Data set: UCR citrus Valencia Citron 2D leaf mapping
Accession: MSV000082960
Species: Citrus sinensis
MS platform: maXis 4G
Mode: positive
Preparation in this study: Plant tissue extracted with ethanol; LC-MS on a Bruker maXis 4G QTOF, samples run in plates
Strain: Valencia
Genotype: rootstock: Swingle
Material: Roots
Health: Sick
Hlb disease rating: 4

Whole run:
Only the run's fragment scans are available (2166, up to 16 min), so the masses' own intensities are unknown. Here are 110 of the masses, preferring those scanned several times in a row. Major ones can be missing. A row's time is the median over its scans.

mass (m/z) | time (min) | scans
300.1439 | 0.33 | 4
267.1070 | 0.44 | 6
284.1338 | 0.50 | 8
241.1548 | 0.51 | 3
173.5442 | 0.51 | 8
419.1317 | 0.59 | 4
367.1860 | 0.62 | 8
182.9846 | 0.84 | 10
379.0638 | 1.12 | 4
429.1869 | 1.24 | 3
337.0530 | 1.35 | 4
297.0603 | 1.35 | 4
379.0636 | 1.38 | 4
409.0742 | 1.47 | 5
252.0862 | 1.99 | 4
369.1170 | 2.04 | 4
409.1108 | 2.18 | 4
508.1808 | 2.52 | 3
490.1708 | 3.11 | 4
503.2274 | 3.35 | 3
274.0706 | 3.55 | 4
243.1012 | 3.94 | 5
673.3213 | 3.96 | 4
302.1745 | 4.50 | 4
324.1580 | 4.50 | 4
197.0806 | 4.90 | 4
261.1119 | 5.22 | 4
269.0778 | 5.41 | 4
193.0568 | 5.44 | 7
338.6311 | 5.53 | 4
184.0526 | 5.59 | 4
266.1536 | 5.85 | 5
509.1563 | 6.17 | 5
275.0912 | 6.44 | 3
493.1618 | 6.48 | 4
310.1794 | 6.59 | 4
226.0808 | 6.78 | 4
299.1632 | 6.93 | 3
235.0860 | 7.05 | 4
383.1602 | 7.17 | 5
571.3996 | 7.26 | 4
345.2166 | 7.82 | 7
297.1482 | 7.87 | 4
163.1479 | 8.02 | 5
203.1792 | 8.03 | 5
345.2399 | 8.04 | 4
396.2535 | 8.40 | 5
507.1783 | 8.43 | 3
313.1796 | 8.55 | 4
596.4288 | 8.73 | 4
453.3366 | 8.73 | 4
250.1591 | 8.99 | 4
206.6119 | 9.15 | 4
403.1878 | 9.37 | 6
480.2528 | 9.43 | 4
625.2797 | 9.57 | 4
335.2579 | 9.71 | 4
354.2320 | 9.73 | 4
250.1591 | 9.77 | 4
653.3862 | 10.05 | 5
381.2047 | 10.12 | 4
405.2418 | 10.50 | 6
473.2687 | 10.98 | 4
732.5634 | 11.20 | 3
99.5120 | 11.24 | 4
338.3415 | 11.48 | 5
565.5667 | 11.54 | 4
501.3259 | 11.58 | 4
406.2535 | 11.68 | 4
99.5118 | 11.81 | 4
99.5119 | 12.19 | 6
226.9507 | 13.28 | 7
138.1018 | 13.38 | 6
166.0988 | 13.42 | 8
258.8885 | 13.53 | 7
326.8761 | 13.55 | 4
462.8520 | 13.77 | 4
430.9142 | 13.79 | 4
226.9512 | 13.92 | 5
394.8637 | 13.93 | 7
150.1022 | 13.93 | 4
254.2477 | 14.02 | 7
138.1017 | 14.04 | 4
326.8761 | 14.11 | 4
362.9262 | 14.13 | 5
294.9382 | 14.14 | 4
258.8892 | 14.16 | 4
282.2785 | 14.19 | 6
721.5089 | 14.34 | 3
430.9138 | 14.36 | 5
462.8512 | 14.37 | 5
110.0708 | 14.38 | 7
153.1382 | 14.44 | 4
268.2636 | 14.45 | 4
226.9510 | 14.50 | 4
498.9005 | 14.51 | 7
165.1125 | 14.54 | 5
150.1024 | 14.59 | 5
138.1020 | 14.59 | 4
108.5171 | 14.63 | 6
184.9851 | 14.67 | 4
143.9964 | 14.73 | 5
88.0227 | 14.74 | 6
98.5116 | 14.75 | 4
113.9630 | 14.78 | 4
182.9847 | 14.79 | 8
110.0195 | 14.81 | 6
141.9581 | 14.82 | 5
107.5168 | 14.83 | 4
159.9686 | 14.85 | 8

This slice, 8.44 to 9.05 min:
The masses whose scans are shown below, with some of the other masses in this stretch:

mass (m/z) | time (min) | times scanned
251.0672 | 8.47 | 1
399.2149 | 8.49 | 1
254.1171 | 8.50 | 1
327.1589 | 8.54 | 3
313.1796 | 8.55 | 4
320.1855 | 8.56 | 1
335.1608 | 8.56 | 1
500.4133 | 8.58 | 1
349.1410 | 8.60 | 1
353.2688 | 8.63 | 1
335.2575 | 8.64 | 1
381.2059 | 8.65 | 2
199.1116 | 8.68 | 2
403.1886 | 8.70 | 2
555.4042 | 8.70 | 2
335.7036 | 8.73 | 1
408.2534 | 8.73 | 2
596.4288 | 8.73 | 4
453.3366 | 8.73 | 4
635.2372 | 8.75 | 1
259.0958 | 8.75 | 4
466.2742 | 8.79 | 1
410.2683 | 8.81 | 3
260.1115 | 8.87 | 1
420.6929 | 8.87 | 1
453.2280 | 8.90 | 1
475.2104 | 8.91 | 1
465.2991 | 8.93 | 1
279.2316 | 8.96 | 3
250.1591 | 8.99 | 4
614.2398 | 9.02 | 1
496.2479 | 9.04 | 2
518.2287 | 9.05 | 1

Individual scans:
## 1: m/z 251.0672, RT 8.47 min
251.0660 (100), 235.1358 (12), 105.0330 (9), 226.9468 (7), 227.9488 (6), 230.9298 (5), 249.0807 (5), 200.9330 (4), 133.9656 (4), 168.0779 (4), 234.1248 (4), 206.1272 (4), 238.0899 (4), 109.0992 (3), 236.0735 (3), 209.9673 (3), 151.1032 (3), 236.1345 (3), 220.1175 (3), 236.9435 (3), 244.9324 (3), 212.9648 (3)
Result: Ion formula C14H12NaO3+; adduct and structure open. This ion alone may not settle the call.

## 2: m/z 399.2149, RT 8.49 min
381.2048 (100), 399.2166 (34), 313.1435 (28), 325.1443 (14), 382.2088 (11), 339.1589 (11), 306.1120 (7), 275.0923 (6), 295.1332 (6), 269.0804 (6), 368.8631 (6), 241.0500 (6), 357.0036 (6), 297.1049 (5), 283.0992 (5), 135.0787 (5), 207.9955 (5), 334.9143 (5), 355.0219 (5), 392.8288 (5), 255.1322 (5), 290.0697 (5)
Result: Ion formula probably C24H31O5+. (p = 0.57).
Assigned peaks: m/z 399.2166 C24H31O5+ (precursor); m/z 381.2048 C24H29O4+ (loss of H2O); m/z 339.1589 C21H23O4+ (loss of C3H8O); m/z 325.1443 C20H21O4+ (loss of C4H10O); m/z 313.1435 C19H21O4+ (loss of C5H10O); m/z 295.1332 C19H19O3+; m/z 275.0923 C15H15O5+; m/z 269.0804 C16H13O4+; m/z 241.0500 C14H9O4+

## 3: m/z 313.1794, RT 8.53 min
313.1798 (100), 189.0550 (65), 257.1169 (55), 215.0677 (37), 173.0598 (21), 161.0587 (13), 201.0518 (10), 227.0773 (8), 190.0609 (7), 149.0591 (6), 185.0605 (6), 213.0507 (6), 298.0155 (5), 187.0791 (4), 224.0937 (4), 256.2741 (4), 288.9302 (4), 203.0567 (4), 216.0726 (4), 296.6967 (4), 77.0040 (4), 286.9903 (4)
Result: Ion formula C20H25O3+; adduct and structure open. A better scan would help confirm this. (p = 0.92).
Assigned peaks: m/z 313.1798 C20H25O3+ (precursor); m/z 257.1169 C16H17O3+ (loss of C4H8); m/z 189.0550 C11H9O3+; m/z 185.0605 C12H9O2+; m/z 173.0598 C11H9O2+; m/z 161.0587 C10H9O2+; m/z 149.0591 C9H9O2+

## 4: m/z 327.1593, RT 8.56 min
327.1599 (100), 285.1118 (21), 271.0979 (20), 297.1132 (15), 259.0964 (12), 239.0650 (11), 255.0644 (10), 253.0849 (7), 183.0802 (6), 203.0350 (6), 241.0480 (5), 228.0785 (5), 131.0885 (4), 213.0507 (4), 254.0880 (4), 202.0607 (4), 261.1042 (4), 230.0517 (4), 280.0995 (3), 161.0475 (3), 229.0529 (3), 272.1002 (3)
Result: Ion C20H23O4+, likely [M+H]+ of C20H22O4; structure open. (p = 0.85).
Ranked candidates for C20H22O4 [M+H]+: Dentatin, C=CC(C)(C)c1c2c(c(OC)c3ccc(=O)oc13)C=CC(C)(C)O2: 46%; C=CC(C)(C)c1c(OC)c2c(c3ccc(=O)oc13)OC(C)(C)C=C2: 5%; C=CCc1cc(OC)c(O)c(-c2cc(CC=C)c(O)c(OC)c2)c1: 5%; not listed: 44%
Assigned peaks: m/z 327.1599 C20H23O4+ (precursor); m/z 297.1132 C18H17O4+ (loss of C2H6); m/z 285.1118 C17H17O4+ (loss of C3H6); m/z 271.0979 C16H15O4+ (loss of C4H8); m/z 259.0964 C15H15O4+ (loss of C5H8); m/z 255.0644 C15H11O4+ (loss of C5H12); m/z 253.0849 C16H13O3+ (loss of C4H10O); m/z 241.0480 C14H9O4+ (loss of C6H14); m/z 203.0350 C11H7O4+; m/z 183.0802 C13H11O+

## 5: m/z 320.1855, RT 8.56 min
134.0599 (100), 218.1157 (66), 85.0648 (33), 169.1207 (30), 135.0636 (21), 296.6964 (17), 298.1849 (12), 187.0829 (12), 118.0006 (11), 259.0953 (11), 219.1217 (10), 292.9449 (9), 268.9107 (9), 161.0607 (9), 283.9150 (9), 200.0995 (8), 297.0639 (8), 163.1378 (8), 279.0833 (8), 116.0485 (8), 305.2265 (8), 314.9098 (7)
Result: Ion C18H26NO4+, likely [M+H]+ of C18H25NO4; structure open. (p = 0.78).
Assigned peaks: m/z 218.1157 C13H16NO2+; m/z 169.1207 C10H17O2+; m/z 161.0607 C10H9O2+; m/z 134.0599 C8H8NO+; m/z 116.0485 C8H6N+; m/z 85.0648 C5H9O+

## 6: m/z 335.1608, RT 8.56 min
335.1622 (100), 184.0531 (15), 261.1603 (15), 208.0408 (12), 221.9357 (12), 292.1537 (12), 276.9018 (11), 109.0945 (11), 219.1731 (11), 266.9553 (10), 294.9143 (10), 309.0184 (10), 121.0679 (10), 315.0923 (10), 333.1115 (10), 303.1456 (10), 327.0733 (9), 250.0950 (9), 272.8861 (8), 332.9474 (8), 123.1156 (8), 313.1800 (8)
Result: Ion formula C20H24NaO3+; adduct and structure open. This ion alone may not settle the call.

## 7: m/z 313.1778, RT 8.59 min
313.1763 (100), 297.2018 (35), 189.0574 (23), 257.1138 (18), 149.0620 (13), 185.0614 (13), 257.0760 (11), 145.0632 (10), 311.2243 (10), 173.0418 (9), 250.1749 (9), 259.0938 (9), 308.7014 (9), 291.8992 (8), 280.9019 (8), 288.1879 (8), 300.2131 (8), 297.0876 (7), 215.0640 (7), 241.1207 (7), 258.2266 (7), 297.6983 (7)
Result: Ion formula C20H25O3+; adduct and structure open. A better scan would help confirm this.

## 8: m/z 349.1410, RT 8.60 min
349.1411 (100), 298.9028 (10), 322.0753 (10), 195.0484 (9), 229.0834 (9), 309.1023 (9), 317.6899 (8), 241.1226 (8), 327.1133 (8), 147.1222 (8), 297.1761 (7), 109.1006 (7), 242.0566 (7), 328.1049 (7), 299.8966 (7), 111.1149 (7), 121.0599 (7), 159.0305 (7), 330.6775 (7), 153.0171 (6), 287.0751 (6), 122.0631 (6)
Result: Ion formula probably C20H22NaO4+. This ion alone may not settle the call.

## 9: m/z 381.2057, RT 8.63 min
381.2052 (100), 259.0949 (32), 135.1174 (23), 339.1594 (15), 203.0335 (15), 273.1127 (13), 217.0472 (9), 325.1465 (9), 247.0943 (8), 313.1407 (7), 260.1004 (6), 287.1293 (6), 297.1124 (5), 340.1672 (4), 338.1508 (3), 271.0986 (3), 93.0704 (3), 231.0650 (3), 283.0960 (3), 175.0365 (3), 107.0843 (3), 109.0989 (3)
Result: Ion C24H29O4+, likely [M+H]+ of C24H28O4; structure open. (p = 0.76).
Ranked candidates for C24H28O4 [M+H]+: Kinocoumarin, C=CC(C)(C)C1=Cc2c(c(C(C)(C)C=C)c3oc(=O)ccc3c2O)OC1(C)C: 8%; Clausarin, C=CC(C)(C)c1cc2c(O)c3c(c(C(C)(C)C=C)c2oc1=O)OC(C)(C)C=C3: 6%; not listed: 86%
Assigned peaks: m/z 381.2052 C24H29O4+ (precursor); m/z 339.1594 C21H23O4+ (loss of C3H6); m/z 313.1407 C19H21O4+ (loss of C5H8); m/z 297.1124 C18H17O4+ (loss of C6H12); m/z 287.1293 C17H19O4+ (loss of C7H10); m/z 283.0960 C17H15O4+ (loss of C7H14); m/z 273.1127 C16H17O4+; m/z 271.0986 C16H15O4+; m/z 259.0949 C15H15O4+; m/z 247.0943 C14H15O4+; m/z 231.0650 C13H11O4+; m/z 203.0335 C11H7O4+; m/z 135.1174 C10H15+; m/z 107.0843 C8H11+; m/z 93.0704 C7H9+

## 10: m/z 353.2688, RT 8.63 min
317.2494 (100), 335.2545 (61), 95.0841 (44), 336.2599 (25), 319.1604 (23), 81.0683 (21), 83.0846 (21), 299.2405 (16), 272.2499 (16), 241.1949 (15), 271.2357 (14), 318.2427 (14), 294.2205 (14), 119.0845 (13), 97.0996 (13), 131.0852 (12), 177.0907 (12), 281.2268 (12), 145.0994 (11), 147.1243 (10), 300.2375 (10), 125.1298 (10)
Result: Ion formula probably C21H37O4+. (p = 0.81).
Ranked candidates for C21H36O4 [M+H]+: CCCCCC(C)(O)C=CC1CCC(=O)C1CCCCCCC(=O)O: 29%; 9,11-methane-epoxy Prostaglandin F1alpha, CCCCCC(O)C=CC1C2CC(CO2)C1CCCCCCC(=O)O: 3%; not listed: 68%
Assigned peaks: m/z 317.2494 C21H33O2+ (loss of 2 H2O); m/z 281.2268 C21H29+; m/z 241.1949 C18H25+; m/z 177.0907 C11H13O2+; m/z 131.0852 C10H11+; m/z 119.0845 C9H11+; m/z 97.0996 C7H13+; m/z 95.0841 C7H11+; m/z 83.0846 C6H11+

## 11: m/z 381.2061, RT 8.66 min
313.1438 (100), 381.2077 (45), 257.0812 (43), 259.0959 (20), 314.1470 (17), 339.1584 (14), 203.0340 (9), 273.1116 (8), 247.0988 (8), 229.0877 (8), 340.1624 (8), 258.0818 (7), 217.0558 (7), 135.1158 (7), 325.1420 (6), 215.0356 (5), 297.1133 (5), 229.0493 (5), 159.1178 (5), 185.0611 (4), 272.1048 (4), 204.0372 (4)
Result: Ion C24H29O4+, likely [M+H]+ of C24H28O4; structure open. (p = 0.82). Likely class: Coumarins and derivatives.
Ranked candidates for C24H28O4 [M+H]+: Ponfolin, C=CC(C)(C)Oc1c2c(c(C(C)(C)C=C)c3oc(=O)ccc13)OC(C)(C)C=C2: 48%; Clausarin, C=CC(C)(C)c1cc2c(O)c3c(c(C(C)(C)C=C)c2oc1=O)OC(C)(C)C=C3: 6%; not listed: 46%
Assigned peaks: m/z 381.2077 C24H29O4+ (precursor); m/z 339.1584 C21H23O4+ (loss of C3H6); m/z 325.1420 C20H21O4+ (loss of C4H8); m/z 313.1438 C19H21O4+ (loss of C5H8); m/z 297.1133 C18H17O4+ (loss of C6H12); m/z 273.1116 C16H17O4+; m/z 259.0959 C15H15O4+; m/z 257.0812 C15H13O4+; m/z 229.0877 C14H13O3+; m/z 229.0493 C13H9O4+; m/z 215.0356 C12H7O4+; m/z 203.0340 C11H7O4+; m/z 185.0611 C12H9O2+; m/z 159.1178 C12H15+; m/z 135.1158 C10H15+

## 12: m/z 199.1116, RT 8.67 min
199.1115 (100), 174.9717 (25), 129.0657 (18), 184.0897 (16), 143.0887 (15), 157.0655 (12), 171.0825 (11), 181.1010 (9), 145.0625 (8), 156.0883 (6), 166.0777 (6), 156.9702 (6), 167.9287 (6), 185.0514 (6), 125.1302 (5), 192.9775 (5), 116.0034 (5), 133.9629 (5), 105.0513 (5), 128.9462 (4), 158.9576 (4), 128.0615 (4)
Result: Ion formula probably C14H15O+.

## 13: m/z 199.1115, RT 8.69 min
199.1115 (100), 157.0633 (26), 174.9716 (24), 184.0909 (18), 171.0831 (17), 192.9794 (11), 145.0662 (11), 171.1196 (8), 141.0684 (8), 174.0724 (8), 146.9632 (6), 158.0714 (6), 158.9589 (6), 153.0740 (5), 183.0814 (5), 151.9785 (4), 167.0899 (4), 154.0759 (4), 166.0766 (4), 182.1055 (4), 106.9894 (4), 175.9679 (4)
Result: Ion formula probably C14H15O+.

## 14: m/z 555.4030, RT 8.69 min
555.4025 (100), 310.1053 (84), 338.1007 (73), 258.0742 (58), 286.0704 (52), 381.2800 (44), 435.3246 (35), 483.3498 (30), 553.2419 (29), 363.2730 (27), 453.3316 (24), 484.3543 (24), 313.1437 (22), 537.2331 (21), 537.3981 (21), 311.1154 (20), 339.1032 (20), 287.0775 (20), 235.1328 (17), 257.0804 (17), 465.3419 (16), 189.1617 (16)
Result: Ion formula probably C35H55O5+.

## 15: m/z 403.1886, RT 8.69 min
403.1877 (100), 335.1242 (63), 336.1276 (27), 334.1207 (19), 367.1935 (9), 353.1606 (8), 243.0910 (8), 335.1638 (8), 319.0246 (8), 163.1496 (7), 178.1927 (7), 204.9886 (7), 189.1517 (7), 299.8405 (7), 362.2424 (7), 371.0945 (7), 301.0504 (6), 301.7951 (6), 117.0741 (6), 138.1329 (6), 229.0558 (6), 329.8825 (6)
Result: Appears at about the same time as scan 9, and the two masses fit one molecule, C24H28O4, as [M+H]+ there and [M+Na]+ here. So this ion is probably C24H28NaO4+.

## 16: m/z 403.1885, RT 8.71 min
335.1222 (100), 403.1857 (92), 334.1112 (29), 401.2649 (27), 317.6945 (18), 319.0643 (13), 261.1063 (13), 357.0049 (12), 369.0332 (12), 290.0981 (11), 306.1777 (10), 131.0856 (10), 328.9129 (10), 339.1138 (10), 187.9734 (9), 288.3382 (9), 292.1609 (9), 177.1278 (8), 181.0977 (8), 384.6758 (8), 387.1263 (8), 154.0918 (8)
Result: Comes out with scan 9, and the two masses fit one molecule, C24H28O4, as [M+H]+ there and [M+Na]+ here. The ion is then C24H28NaO4+.

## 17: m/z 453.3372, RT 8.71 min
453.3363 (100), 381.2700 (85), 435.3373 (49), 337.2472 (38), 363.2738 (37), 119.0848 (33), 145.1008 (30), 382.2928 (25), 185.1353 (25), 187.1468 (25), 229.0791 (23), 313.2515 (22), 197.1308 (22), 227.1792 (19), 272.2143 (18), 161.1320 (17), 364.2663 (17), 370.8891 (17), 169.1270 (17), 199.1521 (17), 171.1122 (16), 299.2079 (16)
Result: Ion formula C30H45O3+; adduct and structure open. A better scan would help confirm this. Some main peaks are unassigned, so the spectrum may be mixed.

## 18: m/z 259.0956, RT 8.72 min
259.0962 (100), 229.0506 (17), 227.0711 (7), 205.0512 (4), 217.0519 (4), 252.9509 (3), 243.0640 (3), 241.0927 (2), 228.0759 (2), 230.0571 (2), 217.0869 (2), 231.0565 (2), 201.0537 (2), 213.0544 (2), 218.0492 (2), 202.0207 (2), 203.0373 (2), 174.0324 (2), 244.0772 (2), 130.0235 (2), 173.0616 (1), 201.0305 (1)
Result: Ion C15H15O4+, likely [M+H]+ of C15H14O4; structure open. (p = 0.85).
Ranked candidates for C15H14O4 [M+H]+: Xanthoxyletin, COc1c2c(cc3oc(=O)ccc13)OC(C)(C)C=C2: 24%; 5-Methoxyseselin, COc1cc2c(c3oc(=O)ccc13)C=CC(C)(C)O2: 7%; not listed: 69%
Assigned peaks: m/z 259.0962 C15H15O4+ (precursor); m/z 243.0640 C14H11O4+ (loss of CH4); m/z 229.0506 C13H9O4+ (loss of C2H6); m/z 227.0711 C14H11O3+ (loss of CH4O); m/z 217.0869 C13H13O3+ (loss of C2H2O); m/z 213.0544 C13H9O3+ (loss of C2H6O); m/z 205.0512 C11H9O4+ (loss of C4H6); m/z 201.0537 C12H9O3+ (loss of C3H6O)

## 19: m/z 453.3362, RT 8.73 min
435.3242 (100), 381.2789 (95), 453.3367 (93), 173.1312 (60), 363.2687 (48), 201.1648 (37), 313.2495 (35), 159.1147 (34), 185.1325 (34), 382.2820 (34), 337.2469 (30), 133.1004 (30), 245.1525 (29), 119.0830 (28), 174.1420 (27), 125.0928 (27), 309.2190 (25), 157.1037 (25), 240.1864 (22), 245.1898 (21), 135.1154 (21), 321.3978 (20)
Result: Ion formula C30H45O3+; adduct and structure open. (p = 0.94).
Ranked candidates: Melianodiol, CC(C)(O)C(O)C1CC(C2CCC3(C)C4=CCC5C(C)(C)C(=O)CCC5(C)C4CCC23C)C(O)O1 as [M+H-2H2O]+: 6%; CC1(C)OC1C1CC(C2CCC3(C)C4=CCC5C(C)(C)C(=O)CCC5(C)C4CCC23C)C(O)O1 as [M+H-H2O]+: 5%; not listed: 89%
Assigned peaks: m/z 453.3367 C30H45O3+ (precursor); m/z 435.3242 C30H43O2+ (loss of H2O); m/z 381.2789 C26H37O2+ (loss of C4H8O); m/z 363.2687 C26H35O+ (loss of C4H10O2); m/z 313.2495 C22H33O+; m/z 309.2190 C22H29O+; m/z 245.1898 C17H25O+; m/z 245.1525 C16H21O2+; m/z 201.1648 C15H21+; m/z 185.1325 C14H17+; m/z 173.1312 C13H17+; m/z 135.1154 C10H15+; m/z 133.1004 C10H13+

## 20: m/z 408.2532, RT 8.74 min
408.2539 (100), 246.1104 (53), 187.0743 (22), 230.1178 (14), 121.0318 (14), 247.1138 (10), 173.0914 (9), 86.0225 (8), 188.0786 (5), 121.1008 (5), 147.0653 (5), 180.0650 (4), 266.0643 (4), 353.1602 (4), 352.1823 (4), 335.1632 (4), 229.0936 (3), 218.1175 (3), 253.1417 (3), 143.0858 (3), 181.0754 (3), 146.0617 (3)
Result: Low-mass fragments fit 143.0858 C11H11+, 86.0225 C3H4NO2+.

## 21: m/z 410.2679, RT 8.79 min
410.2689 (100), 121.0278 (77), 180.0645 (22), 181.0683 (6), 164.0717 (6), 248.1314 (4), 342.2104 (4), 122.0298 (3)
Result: Ion formula probably C26H36NO3+. (p = 0.81).
Assigned peaks: m/z 410.2689 C26H36NO3+ (precursor); m/z 180.0645 C9H10NO3+; m/z 164.0717 C9H10NO2+; m/z 121.0278 C7H5O2+

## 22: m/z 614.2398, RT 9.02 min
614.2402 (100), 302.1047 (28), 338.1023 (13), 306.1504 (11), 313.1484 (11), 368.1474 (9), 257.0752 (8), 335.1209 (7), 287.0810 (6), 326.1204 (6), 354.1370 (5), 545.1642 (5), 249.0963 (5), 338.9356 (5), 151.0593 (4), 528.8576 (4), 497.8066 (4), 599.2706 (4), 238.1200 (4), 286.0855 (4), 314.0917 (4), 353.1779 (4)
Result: Candidate ion formulas, none certain: C35H36NO9+, score 0.09.

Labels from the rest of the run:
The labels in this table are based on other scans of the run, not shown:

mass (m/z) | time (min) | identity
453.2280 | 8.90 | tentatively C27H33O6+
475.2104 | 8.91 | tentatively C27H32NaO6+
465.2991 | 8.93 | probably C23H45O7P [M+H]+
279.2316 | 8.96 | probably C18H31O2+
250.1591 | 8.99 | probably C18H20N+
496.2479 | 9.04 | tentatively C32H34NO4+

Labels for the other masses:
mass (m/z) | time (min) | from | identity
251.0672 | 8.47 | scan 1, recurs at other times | probably C14H12NaO3+ (perhaps background, or a peak's tail)
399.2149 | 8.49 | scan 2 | tentatively C24H31O5+
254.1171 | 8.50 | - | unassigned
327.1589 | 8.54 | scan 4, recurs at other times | probably C20H22O4 [M+H]+ (perhaps background, or a peak's tail)
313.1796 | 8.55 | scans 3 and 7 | probably C20H25O3+
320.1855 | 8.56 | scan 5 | probably C18H25NO4 [M+H]+
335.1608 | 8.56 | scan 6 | probably C20H24NaO3+
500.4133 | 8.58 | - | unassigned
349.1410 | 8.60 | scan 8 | tentatively C20H22NaO4+
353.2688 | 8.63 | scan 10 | tentatively C21H37O4+
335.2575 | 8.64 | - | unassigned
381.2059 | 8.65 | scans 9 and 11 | probably C24H28O4 [M+H]+
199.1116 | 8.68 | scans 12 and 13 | tentatively C14H15O+
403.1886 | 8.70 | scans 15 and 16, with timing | probably [M+Na]+ of the molecule that gives 381.2059 (C24H28O4)
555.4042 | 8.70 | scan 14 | tentatively C35H55O5+
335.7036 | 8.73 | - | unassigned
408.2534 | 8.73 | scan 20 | unassigned
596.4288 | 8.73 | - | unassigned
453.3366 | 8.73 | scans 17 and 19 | probably C30H45O3+ (the spectrum may be mixed)
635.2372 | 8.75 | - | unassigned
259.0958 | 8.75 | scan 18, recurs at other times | probably C15H14O4 [M+H]+ (perhaps background, or a peak's tail)
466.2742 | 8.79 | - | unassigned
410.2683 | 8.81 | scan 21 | tentatively C26H36NO3+
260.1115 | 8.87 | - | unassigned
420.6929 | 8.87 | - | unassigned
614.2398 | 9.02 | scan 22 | unassigned
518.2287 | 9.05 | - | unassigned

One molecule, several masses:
- At 8.65 min, 2 masses probably come from one molecule, C24H28O4: 381.2059 [M+H]+ and 403.1886 [M+Na]+.